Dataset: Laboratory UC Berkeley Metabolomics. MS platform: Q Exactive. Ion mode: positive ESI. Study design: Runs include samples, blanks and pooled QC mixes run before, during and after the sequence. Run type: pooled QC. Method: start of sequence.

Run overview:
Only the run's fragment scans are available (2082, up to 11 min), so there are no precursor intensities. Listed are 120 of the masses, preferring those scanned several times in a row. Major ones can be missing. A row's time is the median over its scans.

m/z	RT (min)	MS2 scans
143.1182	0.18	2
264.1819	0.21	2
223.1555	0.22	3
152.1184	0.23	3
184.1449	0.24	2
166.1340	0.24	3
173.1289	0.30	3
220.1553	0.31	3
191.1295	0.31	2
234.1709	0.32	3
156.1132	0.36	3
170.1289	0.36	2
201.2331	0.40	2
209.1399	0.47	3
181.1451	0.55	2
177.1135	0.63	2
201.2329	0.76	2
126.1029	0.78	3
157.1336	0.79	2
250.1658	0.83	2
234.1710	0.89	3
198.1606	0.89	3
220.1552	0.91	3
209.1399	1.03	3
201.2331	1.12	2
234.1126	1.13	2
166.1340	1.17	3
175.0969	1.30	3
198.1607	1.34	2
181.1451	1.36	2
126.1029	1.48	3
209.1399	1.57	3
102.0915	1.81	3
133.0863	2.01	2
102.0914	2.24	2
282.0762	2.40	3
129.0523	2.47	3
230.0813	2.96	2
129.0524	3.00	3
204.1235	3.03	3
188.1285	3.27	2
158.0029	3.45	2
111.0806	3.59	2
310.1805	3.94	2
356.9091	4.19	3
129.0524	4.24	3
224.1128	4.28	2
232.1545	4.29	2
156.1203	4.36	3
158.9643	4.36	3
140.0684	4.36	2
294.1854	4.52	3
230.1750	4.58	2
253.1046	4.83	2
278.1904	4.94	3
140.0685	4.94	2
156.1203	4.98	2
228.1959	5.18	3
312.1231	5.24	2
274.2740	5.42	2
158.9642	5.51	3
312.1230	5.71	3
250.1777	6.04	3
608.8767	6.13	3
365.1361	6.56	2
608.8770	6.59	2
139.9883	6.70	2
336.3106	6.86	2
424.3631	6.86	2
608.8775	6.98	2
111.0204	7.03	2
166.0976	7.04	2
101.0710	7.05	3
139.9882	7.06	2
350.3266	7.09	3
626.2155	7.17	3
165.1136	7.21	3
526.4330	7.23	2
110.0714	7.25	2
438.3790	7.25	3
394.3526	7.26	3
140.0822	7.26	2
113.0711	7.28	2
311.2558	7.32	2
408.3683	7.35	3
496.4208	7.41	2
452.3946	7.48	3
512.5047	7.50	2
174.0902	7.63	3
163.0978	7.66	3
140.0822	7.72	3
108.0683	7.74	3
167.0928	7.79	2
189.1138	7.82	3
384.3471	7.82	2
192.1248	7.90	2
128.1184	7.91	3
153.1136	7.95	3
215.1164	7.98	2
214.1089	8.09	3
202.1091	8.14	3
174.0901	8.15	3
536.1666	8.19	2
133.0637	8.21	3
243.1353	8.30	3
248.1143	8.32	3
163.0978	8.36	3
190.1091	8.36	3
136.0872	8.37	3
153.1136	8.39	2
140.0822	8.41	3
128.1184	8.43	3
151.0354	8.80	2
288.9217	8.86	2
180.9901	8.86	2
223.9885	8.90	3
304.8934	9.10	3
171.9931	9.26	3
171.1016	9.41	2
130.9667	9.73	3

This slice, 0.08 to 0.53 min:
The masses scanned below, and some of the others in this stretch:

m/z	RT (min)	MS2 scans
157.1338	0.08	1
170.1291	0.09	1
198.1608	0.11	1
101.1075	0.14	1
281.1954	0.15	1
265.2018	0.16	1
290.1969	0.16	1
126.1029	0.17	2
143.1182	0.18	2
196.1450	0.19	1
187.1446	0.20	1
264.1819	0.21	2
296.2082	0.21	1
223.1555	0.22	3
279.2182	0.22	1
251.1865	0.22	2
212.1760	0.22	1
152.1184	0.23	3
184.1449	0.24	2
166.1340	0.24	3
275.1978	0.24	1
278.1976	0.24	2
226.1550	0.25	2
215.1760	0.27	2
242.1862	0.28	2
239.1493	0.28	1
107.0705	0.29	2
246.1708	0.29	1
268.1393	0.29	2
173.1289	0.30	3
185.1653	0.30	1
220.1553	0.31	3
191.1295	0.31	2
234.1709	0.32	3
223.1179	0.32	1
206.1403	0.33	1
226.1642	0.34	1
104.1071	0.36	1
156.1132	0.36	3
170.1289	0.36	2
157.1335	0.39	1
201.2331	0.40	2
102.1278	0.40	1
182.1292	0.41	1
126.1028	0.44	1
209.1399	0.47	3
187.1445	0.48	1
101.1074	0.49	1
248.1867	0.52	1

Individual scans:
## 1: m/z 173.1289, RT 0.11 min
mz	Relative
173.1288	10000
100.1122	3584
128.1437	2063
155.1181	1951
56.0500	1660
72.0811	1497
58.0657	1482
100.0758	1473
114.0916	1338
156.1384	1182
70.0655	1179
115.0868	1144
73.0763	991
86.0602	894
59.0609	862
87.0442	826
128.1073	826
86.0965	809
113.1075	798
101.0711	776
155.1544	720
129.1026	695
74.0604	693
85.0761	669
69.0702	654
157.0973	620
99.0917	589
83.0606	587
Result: Tentative composition C8H17N2O2+. Estimated probability 0.60.
Annotated peaks: m/z 56.0500 C3H6N+ (loss of C5H11NO2); m/z 58.0657 C3H8N+ (loss of C5H9NO2); m/z 59.0609 C2H7N2+ (loss of C6H10O2); m/z 69.0702 C5H9+ (loss of C3H8N2O2); m/z 70.0655 C4H8N+ (loss of C4H9NO2); m/z 72.0811 C4H10N+ (loss of C4H7NO2); m/z 73.0763 C3H9N2+ (loss of C5H8O2); m/z 74.0604 C3H8NO+ (loss of C5H9NO); m/z 83.0606 C4H7N2+ (loss of C4H10O2); m/z 85.0761 C4H9N2+ (loss of C4H8O2); m/z 86.0602 C4H8NO+ (loss of C4H9NO); m/z 86.0965 C5H12N+ (loss of C3H5NO2); m/z 87.0442 C4H7O2+ (loss of C4H10N2); m/z 99.0917 C5H11N2+ (loss of C3H6O2); m/z 100.0758 C5H10NO+ (loss of C3H7NO); m/z 100.1122 C6H14N+ (loss of C2H3NO2); m/z 101.0711 C4H9N2O+ (loss of C4H8O); m/z 113.1075 C6H13N2+ (loss of C2H4O2); m/z 114.0916 C6H12NO+ (loss of C2H5NO); m/z 115.0868 C5H11N2O+ (loss of C3H6O); m/z 128.1073 C7H14NO+ (loss of CH3NO); m/z 129.1026 C6H13N2O+ (loss of C2H4O); m/z 155.1181 C8H15N2O+ (loss of H2O); m/z 157.0973 C7H13N2O2+ (loss of CH4); m/z 173.1288 precursor

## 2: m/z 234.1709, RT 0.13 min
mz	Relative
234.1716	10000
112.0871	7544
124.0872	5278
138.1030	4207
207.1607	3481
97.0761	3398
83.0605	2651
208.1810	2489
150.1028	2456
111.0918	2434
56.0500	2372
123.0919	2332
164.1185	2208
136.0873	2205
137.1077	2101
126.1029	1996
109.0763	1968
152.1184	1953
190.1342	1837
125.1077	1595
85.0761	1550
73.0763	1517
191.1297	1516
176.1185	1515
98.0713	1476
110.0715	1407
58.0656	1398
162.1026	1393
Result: Tentative formulas, best first: C12H20N5+, score 0.42. Losses from the precursor: HCN to 207.1607. Small ions: 164.1185 C9H14N3+, 162.1026 C9H12N3+, 152.1184 C8H14N3+, 150.1028 C8H12N3+, 138.1030 C7H12N3+, 137.1077 C8H13N2+, 136.0873 C7H10N3+, 126.1029 C6H12N3+, 125.1077 C7H13N2+, 124.0872 C6H10N3+, 123.0919 C7H11N2+, 112.0871 C5H10N3+, 111.0918 C6H11N2+, 110.0715 C5H8N3+, 109.0763 C6H9N2+, 98.0713 C4H8N3+, 97.0761 C5H9N2+, 85.0761 C4H9N2+, 83.0605 C4H7N2+, 73.0763 C3H9N2+, 58.0656 C3H8N+, 56.0500 C3H6N+.

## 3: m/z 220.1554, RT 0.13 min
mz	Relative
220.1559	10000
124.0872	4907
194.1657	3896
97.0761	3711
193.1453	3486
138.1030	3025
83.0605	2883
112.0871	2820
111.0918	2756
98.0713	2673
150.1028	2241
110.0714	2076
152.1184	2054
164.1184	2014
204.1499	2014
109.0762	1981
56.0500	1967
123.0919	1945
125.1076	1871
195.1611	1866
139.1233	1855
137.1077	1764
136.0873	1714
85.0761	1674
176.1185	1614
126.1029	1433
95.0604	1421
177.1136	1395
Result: Losses from the precursor: HCN to 193.1453. Small ions: 164.1184 C9H14N3+, 152.1184 C8H14N3+, 150.1028 C8H12N3+, 139.1233 C8H15N2+, 138.1030 C7H12N3+, 137.1077 C8H13N2+, 136.0873 C7H10N3+, 126.1029 C6H12N3+, 125.1076 C7H13N2+, 124.0872 C6H10N3+, 123.0919 C7H11N2+, 112.0871 C5H10N3+, 111.0918 C6H11N2+, 110.0714 C5H8N3+, 109.0762 C6H9N2+, 98.0713 C4H8N3+, 97.0761 C5H9N2+, 95.0604 C5H7N2+, 85.0761 C4H9N2+, 83.0605 C4H7N2+, 56.0500 C3H6N+.

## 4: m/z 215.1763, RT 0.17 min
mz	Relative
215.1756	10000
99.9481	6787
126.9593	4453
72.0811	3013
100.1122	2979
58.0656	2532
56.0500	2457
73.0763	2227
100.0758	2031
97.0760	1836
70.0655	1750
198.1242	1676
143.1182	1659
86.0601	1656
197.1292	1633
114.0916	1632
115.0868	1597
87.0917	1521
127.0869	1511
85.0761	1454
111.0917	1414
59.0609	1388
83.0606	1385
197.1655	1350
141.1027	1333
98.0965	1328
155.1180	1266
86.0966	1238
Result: Losses from the precursor: H2O to 197.1655. Small ions: 155.1180 C8H15N2O+, 143.1182 C7H15N2O+, 141.1027 C7H13N2O+, 127.0869 C6H11N2O+, 115.0868 C5H11N2O+, 114.0916 C6H12NO+, 111.0917 C6H11N2+, 100.1122 C6H14N+, 100.0758 C5H10NO+, 98.0965 C6H12N+, 97.0760 C5H9N2+, 87.0917 C4H11N2+, 86.0966 C5H12N+, 86.0601 C4H8NO+, 85.0761 C4H9N2+, 83.0606 C4H7N2+, 73.0763 C3H9N2+, 72.0811 C4H10N+, 70.0655 C4H8N+, 59.0609 C2H7N2+, 58.0656 C3H8N+, 56.0500 C3H6N+.

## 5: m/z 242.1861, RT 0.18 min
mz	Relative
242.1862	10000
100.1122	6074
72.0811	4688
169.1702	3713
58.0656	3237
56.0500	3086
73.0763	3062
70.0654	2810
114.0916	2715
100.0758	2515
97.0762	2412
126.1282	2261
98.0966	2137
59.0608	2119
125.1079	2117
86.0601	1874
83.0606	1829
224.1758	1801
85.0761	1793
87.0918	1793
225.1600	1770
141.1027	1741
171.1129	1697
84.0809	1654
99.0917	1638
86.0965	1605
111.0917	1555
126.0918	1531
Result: Tentative composition C12H24N3O2+. The call may need more than this one scan. Estimated probability 0.55.
Annotated peaks: m/z 56.0500 C3H6N+ (loss of C9H18N2O2); m/z 58.0656 C3H8N+ (loss of C9H16N2O2); m/z 59.0608 C2H7N2+ (loss of C10H17NO2); m/z 70.0654 C4H8N+ (loss of C8H16N2O2); m/z 72.0811 C4H10N+ (loss of C8H14N2O2); m/z 73.0763 C3H9N2+ (loss of C9H15NO2); m/z 83.0606 C4H7N2+ (loss of C8H17NO2); m/z 84.0809 C5H10N+ (loss of C7H14N2O2); m/z 85.0761 C4H9N2+ (loss of C8H15NO2); m/z 86.0601 C4H8NO+ (loss of C8H16N2O); m/z 86.0965 C5H12N+ (loss of C7H12N2O2); m/z 87.0918 C4H11N2+ (loss of C8H13NO2); m/z 97.0762 C5H9N2+ (loss of C7H15NO2); m/z 98.0966 C6H12N+ (loss of C6H12N2O2); m/z 99.0917 C5H11N2+ (loss of C7H13NO2); m/z 100.0758 C5H10NO+ (loss of C7H14N2O); m/z 100.1122 C6H14N+ (loss of C6H10N2O2); m/z 111.0917 C6H11N2+ (loss of C6H13NO2); m/z 114.0916 C6H12NO+ (loss of C6H12N2O); m/z 125.1079 C7H13N2+ (loss of C5H11NO2); m/z 126.0918 C7H12NO+ (loss of C5H12N2O); m/z 126.1282 C8H16N+ (loss of C4H8N2O2); m/z 141.1027 C7H13N2O+ (loss of C5H11NO); m/z 169.1702 C10H21N2+ (loss of C2H3NO2); m/z 171.1129 C8H15N2O2+ (loss of C4H9N); m/z 224.1758 C12H22N3O+ (loss of H2O); m/z 225.1600 C12H21N2O2+ (loss of NH3); m/z 242.1862 precursor

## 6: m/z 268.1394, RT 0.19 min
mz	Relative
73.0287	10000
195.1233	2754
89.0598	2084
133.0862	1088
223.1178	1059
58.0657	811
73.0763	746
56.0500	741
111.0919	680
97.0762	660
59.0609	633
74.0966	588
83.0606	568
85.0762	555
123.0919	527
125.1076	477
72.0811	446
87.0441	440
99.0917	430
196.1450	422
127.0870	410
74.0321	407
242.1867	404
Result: Ion C10H22NO7+, likely [M+NH4]+ of C10H18O7; structure open. Estimated probability 0.88. Class: Carboxylic acids and derivatives.
Candidates for C10H18O7 [M+NH4]+, with the chance of each: 2-[2-[2-(2-formyloxyethoxy)ethoxy]ethoxy]ethyl formate, O=COCCOCCOCCOCCOC=O, p=37%; O=CC(=O)OCCOCCOCCOCCO (in silico), p=6%; none of these, p=57%
Annotated peaks: m/z 73.0287 C3H5O2+ (loss of C7H17NO5); m/z 87.0441 C4H7O2+ (loss of C6H15NO5); m/z 89.0598 C4H9O2+ (loss of C6H13NO5); m/z 133.0862 C6H13O3+ (loss of C4H9NO4); m/z 195.1233 C8H19O5+ (loss of C2H3NO2); m/z 223.1178 C9H19O6+ (loss of CH3NO)

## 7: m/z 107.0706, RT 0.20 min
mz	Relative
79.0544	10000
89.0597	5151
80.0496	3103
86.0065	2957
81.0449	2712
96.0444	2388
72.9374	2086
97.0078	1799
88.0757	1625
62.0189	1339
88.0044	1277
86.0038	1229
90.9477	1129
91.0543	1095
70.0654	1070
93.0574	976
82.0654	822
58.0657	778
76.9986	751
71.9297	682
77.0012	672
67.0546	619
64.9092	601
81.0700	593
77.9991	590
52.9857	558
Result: Losses from the precursor: H2O to 89.0597. Small ions: 89.0597 C4H9O2+, 70.0654 C4H8N+, 58.0657 C3H8N+.

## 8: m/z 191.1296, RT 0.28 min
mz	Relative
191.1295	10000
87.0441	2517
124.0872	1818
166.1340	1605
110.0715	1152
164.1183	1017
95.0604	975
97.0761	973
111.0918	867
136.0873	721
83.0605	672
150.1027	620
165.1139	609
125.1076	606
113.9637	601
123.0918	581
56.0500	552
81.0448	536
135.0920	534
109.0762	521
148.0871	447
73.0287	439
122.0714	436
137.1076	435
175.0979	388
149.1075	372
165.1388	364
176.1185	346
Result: Losses from the precursor: HCN to 164.1183. Small ions: 165.1139 C8H13N4+, 164.1183 C9H14N3+, 150.1027 C8H12N3+, 149.1075 C9H13N2+, 148.0871 C8H10N3+, 137.1076 C8H13N2+, 136.0873 C7H10N3+, 135.0920 C8H11N2+, 124.0872 C6H10N3+, 123.0918 C7H11N2+, 122.0714 C6H8N3+, 111.0918 C6H11N2+, 110.0715 C5H8N3+, 109.0762 C6H9N2+, 97.0761 C5H9N2+, 95.0604 C5H7N2+, 87.0441 C4H7O2+, 83.0605 C4H7N2+, 81.0448 C4H5N2+, 73.0287 C3H5O2+, 56.0500 C3H6N+.

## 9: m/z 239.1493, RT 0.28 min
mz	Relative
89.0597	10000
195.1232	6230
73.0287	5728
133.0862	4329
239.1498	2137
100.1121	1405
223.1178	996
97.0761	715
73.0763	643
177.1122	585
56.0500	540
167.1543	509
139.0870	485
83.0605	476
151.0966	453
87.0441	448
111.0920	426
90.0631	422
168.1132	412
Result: [M+H]+ of C10H22O6; best candidate, uncertain: pentaethylene glycol, OCCOCCOCCOCCOCCO. Estimated probability 0.67. Class: Organooxygen compounds.
Candidates for C10H22O6 [M+H]+, with the chance of each: pentaethylene glycol, OCCOCCOCCOCCOCCO, p=67%; none of these, p=33%
Annotated peaks: m/z 73.0287 C3H5O2+; m/z 87.0441 C4H7O2+; m/z 89.0597 C4H9O2+ (loss of C6H14O4); m/z 133.0862 C6H13O3+ (loss of C4H10O3); m/z 151.0966 C6H15O4+ (loss of C4H8O2); m/z 177.1122 C8H17O4+ (loss of C2H6O2); m/z 195.1232 C8H19O5+ (loss of C2H4O); m/z 223.1178 C9H19O6+ (loss of CH4); m/z 239.1498 precursor

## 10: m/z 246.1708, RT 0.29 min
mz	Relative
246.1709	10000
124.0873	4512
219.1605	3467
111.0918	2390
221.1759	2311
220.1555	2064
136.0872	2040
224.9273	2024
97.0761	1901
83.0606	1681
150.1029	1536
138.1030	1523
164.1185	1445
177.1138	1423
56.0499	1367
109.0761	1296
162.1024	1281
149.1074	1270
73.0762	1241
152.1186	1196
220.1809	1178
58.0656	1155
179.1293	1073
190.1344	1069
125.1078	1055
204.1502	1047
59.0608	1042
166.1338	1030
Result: Tentative formulas, best first: C13H20N5+, score 0.23. Losses from the precursor: HCN to 219.1605. Small ions: 166.1338 C9H16N3+, 164.1185 C9H14N3+, 162.1024 C9H12N3+, 152.1186 C8H14N3+, 150.1029 C8H12N3+, 149.1074 C9H13N2+, 138.1030 C7H12N3+, 136.0872 C7H10N3+, 125.1078 C7H13N2+, 124.0873 C6H10N3+, 111.0918 C6H11N2+, 109.0761 C6H9N2+, 97.0761 C5H9N2+, 83.0606 C4H7N2+, 73.0762 C3H9N2+, 59.0608 C2H7N2+, 58.0656 C3H8N+, 56.0499 C3H6N+.

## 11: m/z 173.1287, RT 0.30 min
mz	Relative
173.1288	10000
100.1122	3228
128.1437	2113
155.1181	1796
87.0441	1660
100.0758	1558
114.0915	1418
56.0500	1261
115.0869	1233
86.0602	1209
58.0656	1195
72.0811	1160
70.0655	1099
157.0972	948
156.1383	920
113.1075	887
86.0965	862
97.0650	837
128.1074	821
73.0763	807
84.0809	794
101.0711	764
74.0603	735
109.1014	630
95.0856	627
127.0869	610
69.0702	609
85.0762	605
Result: Ion C8H17N2O2+, likely [M+H]+ of C8H16N2O2; structure open. Estimated probability 0.84.
Candidates for C8H16N2O2 [M+H]+, with the chance of each: CC(=O)C(=O)NCCCCCN (in silico), p=11%; N-(4-acetamidobutyl)acetamide, CC(=O)NCCCCNC(C)=O, p=5%; none of these, p=84%
Annotated peaks: m/z 56.0500 C3H6N+ (loss of C5H11NO2); m/z 58.0656 C3H8N+ (loss of C5H9NO2); m/z 69.0702 C5H9+ (loss of C3H8N2O2); m/z 70.0655 C4H8N+ (loss of C4H9NO2); m/z 72.0811 C4H10N+ (loss of C4H7NO2); m/z 73.0763 C3H9N2+ (loss of C5H8O2); m/z 74.0603 C3H8NO+ (loss of C5H9NO); m/z 84.0809 C5H10N+ (loss of C3H7NO2); m/z 85.0762 C4H9N2+ (loss of C4H8O2); m/z 86.0602 C4H8NO+ (loss of C4H9NO); m/z 86.0965 C5H12N+ (loss of C3H5NO2); m/z 87.0441 C4H7O2+ (loss of C4H10N2); m/z 95.0856 C7H11+ (loss of CH6N2O2); m/z 97.0650 C6H9O+ (loss of C2H8N2O); m/z 100.0758 C5H10NO+ (loss of C3H7NO); m/z 100.1122 C6H14N+ (loss of C2H3NO2); m/z 101.0711 C4H9N2O+ (loss of C4H8O); m/z 113.1075 C6H13N2+ (loss of C2H4O2); m/z 114.0915 C6H12NO+ (loss of C2H5NO); m/z 115.0869 C5H11N2O+ (loss of C3H6O); m/z 127.0869 C6H11N2O+ (loss of C2H6O); m/z 128.1074 C7H14NO+ (loss of CH3NO); m/z 155.1181 C8H15N2O+ (loss of H2O); m/z 157.0972 C7H13N2O2+ (loss of CH4); m/z 173.1288 precursor

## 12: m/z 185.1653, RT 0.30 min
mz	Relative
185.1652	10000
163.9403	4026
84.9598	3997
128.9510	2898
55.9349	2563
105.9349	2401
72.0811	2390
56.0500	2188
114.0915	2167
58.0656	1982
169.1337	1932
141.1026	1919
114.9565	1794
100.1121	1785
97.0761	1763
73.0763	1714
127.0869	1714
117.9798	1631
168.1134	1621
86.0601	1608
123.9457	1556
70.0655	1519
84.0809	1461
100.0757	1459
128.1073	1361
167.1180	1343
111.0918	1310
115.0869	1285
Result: Small ions: 169.1337 C9H17N2O+, 141.1026 C7H13N2O+, 128.1073 C7H14NO+, 127.0869 C6H11N2O+, 115.0869 C5H11N2O+, 114.0915 C6H12NO+, 111.0918 C6H11N2+, 100.1121 C6H14N+, 100.0757 C5H10NO+, 97.0761 C5H9N2+, 86.0601 C4H8NO+, 84.0809 C5H10N+, 73.0763 C3H9N2+, 72.0811 C4H10N+, 70.0655 C4H8N+, 58.0656 C3H8N+, 56.0500 C3H6N+.

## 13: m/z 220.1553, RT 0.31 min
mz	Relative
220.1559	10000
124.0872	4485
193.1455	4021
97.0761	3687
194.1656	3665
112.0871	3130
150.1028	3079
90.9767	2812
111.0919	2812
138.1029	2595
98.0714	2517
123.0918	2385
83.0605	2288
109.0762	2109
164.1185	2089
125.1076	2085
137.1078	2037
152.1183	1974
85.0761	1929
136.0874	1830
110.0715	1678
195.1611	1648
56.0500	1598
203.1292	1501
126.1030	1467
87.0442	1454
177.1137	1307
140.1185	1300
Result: Tentative formulas, best first: C11H18N5+, score 0.77. Assuming C11H18N5+: fragment formulas: 203.1292 C11H15N4+, 193.1455 C10H17N4+, 164.1185 C9H14N3+, 152.1183 C8H14N3+, 150.1028 C8H12N3+, 140.1185 C7H14N3+, 138.1029 C7H12N3+, 137.1078 C8H13N2+, 136.0874 C7H10N3+, 126.1030 C6H12N3+, 125.1076 C7H13N2+, 124.0872 C6H10N3+, 123.0918 C7H11N2+, 112.0871 C5H10N3+, 111.0919 C6H11N2+, 110.0715 C5H8N3+, 109.0762 C6H9N2+, 98.0714 C4H8N3+, 97.0761 C5H9N2+, 85.0761 C4H9N2+, 83.0605 C4H7N2+, 56.0500 C3H6N+. Losses from the precursor: NH3 to 203.1292, HCN to 193.1455.

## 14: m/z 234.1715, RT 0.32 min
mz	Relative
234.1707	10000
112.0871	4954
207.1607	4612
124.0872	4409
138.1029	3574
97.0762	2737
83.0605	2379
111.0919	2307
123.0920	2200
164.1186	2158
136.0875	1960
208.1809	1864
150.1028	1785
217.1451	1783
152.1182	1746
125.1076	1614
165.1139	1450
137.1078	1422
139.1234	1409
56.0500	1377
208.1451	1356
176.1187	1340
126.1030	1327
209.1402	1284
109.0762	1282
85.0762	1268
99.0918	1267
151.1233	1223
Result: Formula only (level 4): ion C12H20N5+; adduct uncertain.
Annotated peaks: m/z 56.0500 C3H6N+ (loss of C9H14N4); m/z 83.0605 C4H7N2+ (loss of C8H13N3); m/z 85.0762 C4H9N2+ (loss of C8H11N3); m/z 97.0762 C5H9N2+ (loss of C7H11N3); m/z 99.0918 C5H11N2+ (loss of C7H9N3); m/z 109.0762 C6H9N2+ (loss of C6H11N3); m/z 111.0919 C6H11N2+ (loss of C6H9N3); m/z 112.0871 C5H10N3+ (loss of C7H10N2); m/z 123.0920 C7H11N2+ (loss of C5H9N3); m/z 124.0872 C6H10N3+ (loss of C6H10N2); m/z 125.1076 C7H13N2+ (loss of C5H7N3); m/z 126.1030 C6H12N3+ (loss of C6H8N2); m/z 136.0875 C7H10N3+ (loss of C5H10N2); m/z 137.1078 C8H13N2+ (loss of C4H7N3); m/z 138.1029 C7H12N3+ (loss of C5H8N2); m/z 139.1234 C8H15N2+ (loss of C4H5N3); m/z 150.1028 C8H12N3+ (loss of C4H8N2); m/z 151.1233 C9H15N2+ (loss of C3H5N3); m/z 152.1182 C8H14N3+ (loss of C4H6N2); m/z 164.1186 C9H14N3+ (loss of C3H6N2); m/z 165.1139 C8H13N4+ (loss of C4H7N); m/z 176.1187 C10H14N3+ (loss of C2H6N2); m/z 207.1607 C11H19N4+ (loss of HCN); m/z 217.1451 C12H17N4+ (loss of NH3); m/z 234.1707 precursor

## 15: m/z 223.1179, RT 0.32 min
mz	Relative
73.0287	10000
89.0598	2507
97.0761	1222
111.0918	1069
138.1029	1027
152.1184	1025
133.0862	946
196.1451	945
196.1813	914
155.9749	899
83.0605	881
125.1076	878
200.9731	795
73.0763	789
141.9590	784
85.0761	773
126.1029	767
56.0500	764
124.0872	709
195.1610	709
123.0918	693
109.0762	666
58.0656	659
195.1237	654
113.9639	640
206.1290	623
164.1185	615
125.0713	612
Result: The ion is C9H19O6+. Estimated probability 0.95.
Annotated peaks: m/z 73.0287 C3H5O2+ (loss of C6H14O4); m/z 89.0598 C4H9O2+ (loss of C5H10O4); m/z 133.0862 C6H13O3+ (loss of C3H6O3); m/z 195.1237 C8H19O5+ (loss of CO)

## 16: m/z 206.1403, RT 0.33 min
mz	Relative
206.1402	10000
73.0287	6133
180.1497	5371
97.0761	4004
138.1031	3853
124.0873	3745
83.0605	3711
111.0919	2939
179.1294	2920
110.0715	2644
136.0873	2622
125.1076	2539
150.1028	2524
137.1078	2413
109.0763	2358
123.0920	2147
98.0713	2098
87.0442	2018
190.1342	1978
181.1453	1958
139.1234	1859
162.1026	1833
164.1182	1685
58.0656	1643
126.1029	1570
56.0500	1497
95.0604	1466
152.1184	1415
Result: Tentative composition C10H16N5+. The call may need more than this one scan. Estimated probability 0.67.
Annotated peaks: m/z 56.0500 C3H6N+ (loss of C7H10N4); m/z 58.0656 C3H8N+ (loss of C7H8N4); m/z 83.0605 C4H7N2+ (loss of C6H9N3); m/z 95.0604 C5H7N2+ (loss of C5H9N3); m/z 97.0761 C5H9N2+ (loss of C5H7N3); m/z 98.0713 C4H8N3+ (loss of C6H8N2); m/z 109.0763 C6H9N2+ (loss of C4H7N3); m/z 110.0715 C5H8N3+ (loss of C5H8N2); m/z 111.0919 C6H11N2+ (loss of C4H5N3); m/z 123.0920 C7H11N2+ (loss of C3H5N3); m/z 124.0873 C6H10N3+ (loss of C4H6N2); m/z 125.1076 C7H13N2+ (loss of C3H3N3); m/z 126.1029 C6H12N3+ (loss of C4H4N2); m/z 136.0873 C7H10N3+ (loss of C3H6N2); m/z 137.1078 C8H13N2+ (loss of C2H3N3); m/z 138.1031 C7H12N3+ (loss of C3H4N2); m/z 139.1234 C8H15N2+ (loss of C2HN3); m/z 150.1028 C8H12N3+ (loss of C2H4N2); m/z 152.1184 C8H14N3+ (loss of C2H2N2); m/z 162.1026 C9H12N3+ (loss of CH4N2); m/z 164.1182 C9H14N3+ (loss of CH2N2); m/z 179.1294 C9H15N4+ (loss of HCN); m/z 206.1402 precursor

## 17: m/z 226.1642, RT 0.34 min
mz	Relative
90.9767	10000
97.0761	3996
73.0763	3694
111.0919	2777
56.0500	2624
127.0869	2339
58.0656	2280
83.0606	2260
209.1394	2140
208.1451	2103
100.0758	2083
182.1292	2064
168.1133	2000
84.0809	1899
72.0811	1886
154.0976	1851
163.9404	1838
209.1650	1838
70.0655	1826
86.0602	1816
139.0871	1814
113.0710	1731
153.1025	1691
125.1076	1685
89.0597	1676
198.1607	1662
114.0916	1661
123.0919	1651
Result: Small ions: 84.0809 C5H10N+, 73.0763 C3H9N2+, 72.0811 C4H10N+, 70.0655 C4H8N+, 58.0656 C3H8N+, 56.0500 C3H6N+.

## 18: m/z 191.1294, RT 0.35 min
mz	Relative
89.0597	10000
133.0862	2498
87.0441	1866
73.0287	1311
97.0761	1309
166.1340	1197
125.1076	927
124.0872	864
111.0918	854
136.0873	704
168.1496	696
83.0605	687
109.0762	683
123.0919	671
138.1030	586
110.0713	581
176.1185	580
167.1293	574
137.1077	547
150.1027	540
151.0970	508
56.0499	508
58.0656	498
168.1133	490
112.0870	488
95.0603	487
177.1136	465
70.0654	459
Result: Small ions: 151.0970 C6H15O4+, 150.1027 C8H12N3+, 138.1030 C7H12N3+, 137.1077 C8H13N2+, 136.0873 C7H10N3+, 133.0862 C6H13O3+, 124.0872 C6H10N3+, 123.0919 C7H11N2+, 111.0918 C6H11N2+, 110.0713 C5H8N3+, 109.0762 C6H9N2+, 97.0761 C5H9N2+, 89.0597 C4H9O2+, 87.0441 C4H7O2+, 83.0605 C4H7N2+, 73.0287 C3H5O2+, 56.0499 C3H6N+.

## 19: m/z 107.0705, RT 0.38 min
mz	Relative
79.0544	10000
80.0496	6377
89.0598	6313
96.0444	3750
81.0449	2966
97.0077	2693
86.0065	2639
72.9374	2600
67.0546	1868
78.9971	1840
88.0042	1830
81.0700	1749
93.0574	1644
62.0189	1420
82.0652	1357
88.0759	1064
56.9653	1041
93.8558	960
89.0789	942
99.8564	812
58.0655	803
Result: The ion is C4H11O3+. Some main peaks are unassigned, so the spectrum may be mixed.

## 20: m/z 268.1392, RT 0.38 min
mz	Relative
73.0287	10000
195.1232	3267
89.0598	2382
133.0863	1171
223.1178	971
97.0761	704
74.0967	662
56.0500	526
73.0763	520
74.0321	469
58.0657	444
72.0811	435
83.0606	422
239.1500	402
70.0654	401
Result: Ion C10H22NO7+, likely [M+NH4]+ of C10H18O7; structure open. Estimated probability 0.91. Class: Carboxylic acids and derivatives.
Candidates for C10H18O7 [M+NH4]+, with the chance of each: 2-[2-[2-(2-formyloxyethoxy)ethoxy]ethoxy]ethyl formate, O=COCCOCCOCCOCCOC=O, p=39%; O=CC(=O)OCCOCCOCCOCCO (in silico), p=6%; none of these, p=55%
Annotated peaks: m/z 73.0287 C3H5O2+ (loss of C7H17NO5); m/z 89.0598 C4H9O2+ (loss of C6H13NO5); m/z 133.0863 C6H13O3+ (loss of C4H9NO4); m/z 195.1232 C8H19O5+ (loss of C2H3NO2); m/z 223.1178 C9H19O6+ (loss of CH3NO)

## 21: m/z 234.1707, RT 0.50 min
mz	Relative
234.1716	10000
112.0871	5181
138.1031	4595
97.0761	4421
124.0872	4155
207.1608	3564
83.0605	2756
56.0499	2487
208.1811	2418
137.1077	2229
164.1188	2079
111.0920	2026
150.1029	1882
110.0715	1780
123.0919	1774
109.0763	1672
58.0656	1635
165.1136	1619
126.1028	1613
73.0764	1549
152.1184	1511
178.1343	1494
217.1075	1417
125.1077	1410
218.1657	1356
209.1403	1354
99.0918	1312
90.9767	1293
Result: Tentative formulas, best first: C12H20N5+, score 0.12. Losses from the precursor: HCN to 207.1608. Small ions: 165.1136 C8H13N4+, 164.1188 C9H14N3+, 152.1184 C8H14N3+, 150.1029 C8H12N3+, 138.1031 C7H12N3+, 137.1077 C8H13N2+, 126.1028 C6H12N3+, 125.1077 C7H13N2+, 124.0872 C6H10N3+, 123.0919 C7H11N2+, 112.0871 C5H10N3+, 111.0920 C6H11N2+, 110.0715 C5H8N3+, 109.0763 C6H9N2+, 99.0918 C5H11N2+, 97.0761 C5H9N2+, 83.0605 C4H7N2+, 73.0764 C3H9N2+, 58.0656 C3H8N+, 56.0499 C3H6N+.

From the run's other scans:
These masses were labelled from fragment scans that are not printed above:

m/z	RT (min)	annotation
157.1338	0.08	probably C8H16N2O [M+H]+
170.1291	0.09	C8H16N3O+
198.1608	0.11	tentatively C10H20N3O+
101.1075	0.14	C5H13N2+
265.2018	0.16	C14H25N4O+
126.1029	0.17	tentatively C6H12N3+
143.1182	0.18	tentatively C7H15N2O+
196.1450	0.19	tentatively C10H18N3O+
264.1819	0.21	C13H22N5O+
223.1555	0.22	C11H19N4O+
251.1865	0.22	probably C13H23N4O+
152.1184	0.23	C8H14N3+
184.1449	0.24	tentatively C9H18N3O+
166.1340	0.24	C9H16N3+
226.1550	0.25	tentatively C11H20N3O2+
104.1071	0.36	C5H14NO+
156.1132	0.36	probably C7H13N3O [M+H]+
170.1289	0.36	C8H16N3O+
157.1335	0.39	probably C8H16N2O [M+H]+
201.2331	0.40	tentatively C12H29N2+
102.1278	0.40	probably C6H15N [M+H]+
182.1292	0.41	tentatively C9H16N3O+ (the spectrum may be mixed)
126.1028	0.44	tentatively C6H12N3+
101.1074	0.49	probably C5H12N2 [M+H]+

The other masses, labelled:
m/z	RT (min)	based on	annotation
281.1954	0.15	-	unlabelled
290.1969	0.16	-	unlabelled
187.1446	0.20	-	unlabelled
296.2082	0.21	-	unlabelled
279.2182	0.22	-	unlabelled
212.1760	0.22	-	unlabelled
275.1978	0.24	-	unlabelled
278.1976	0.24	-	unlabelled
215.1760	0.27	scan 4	unlabelled
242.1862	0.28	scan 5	tentatively C12H24N3O2+
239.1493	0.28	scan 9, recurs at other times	tentatively pentaethylene glycol, C10H22O6 [M+H]+, usually a lab contaminant (perhaps background, or a peak's tail)
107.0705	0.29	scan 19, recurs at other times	probably C4H11O3+ (the spectrum may be mixed) (perhaps background, or a peak's tail)
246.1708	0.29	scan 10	unlabelled
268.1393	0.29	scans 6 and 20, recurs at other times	probably C10H18O7 [M+NH4]+ (perhaps background, or a peak's tail)
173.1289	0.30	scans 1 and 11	probably C8H16N2O2 [M+H]+
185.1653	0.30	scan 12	unlabelled
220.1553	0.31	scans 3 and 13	unlabelled
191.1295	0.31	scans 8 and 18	unlabelled
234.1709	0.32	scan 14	C12H20N5+
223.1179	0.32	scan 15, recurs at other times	C9H19O6+ (perhaps background, or a peak's tail)
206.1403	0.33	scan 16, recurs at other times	tentatively C10H16N5+ (perhaps background, or a peak's tail)
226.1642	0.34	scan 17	unlabelled
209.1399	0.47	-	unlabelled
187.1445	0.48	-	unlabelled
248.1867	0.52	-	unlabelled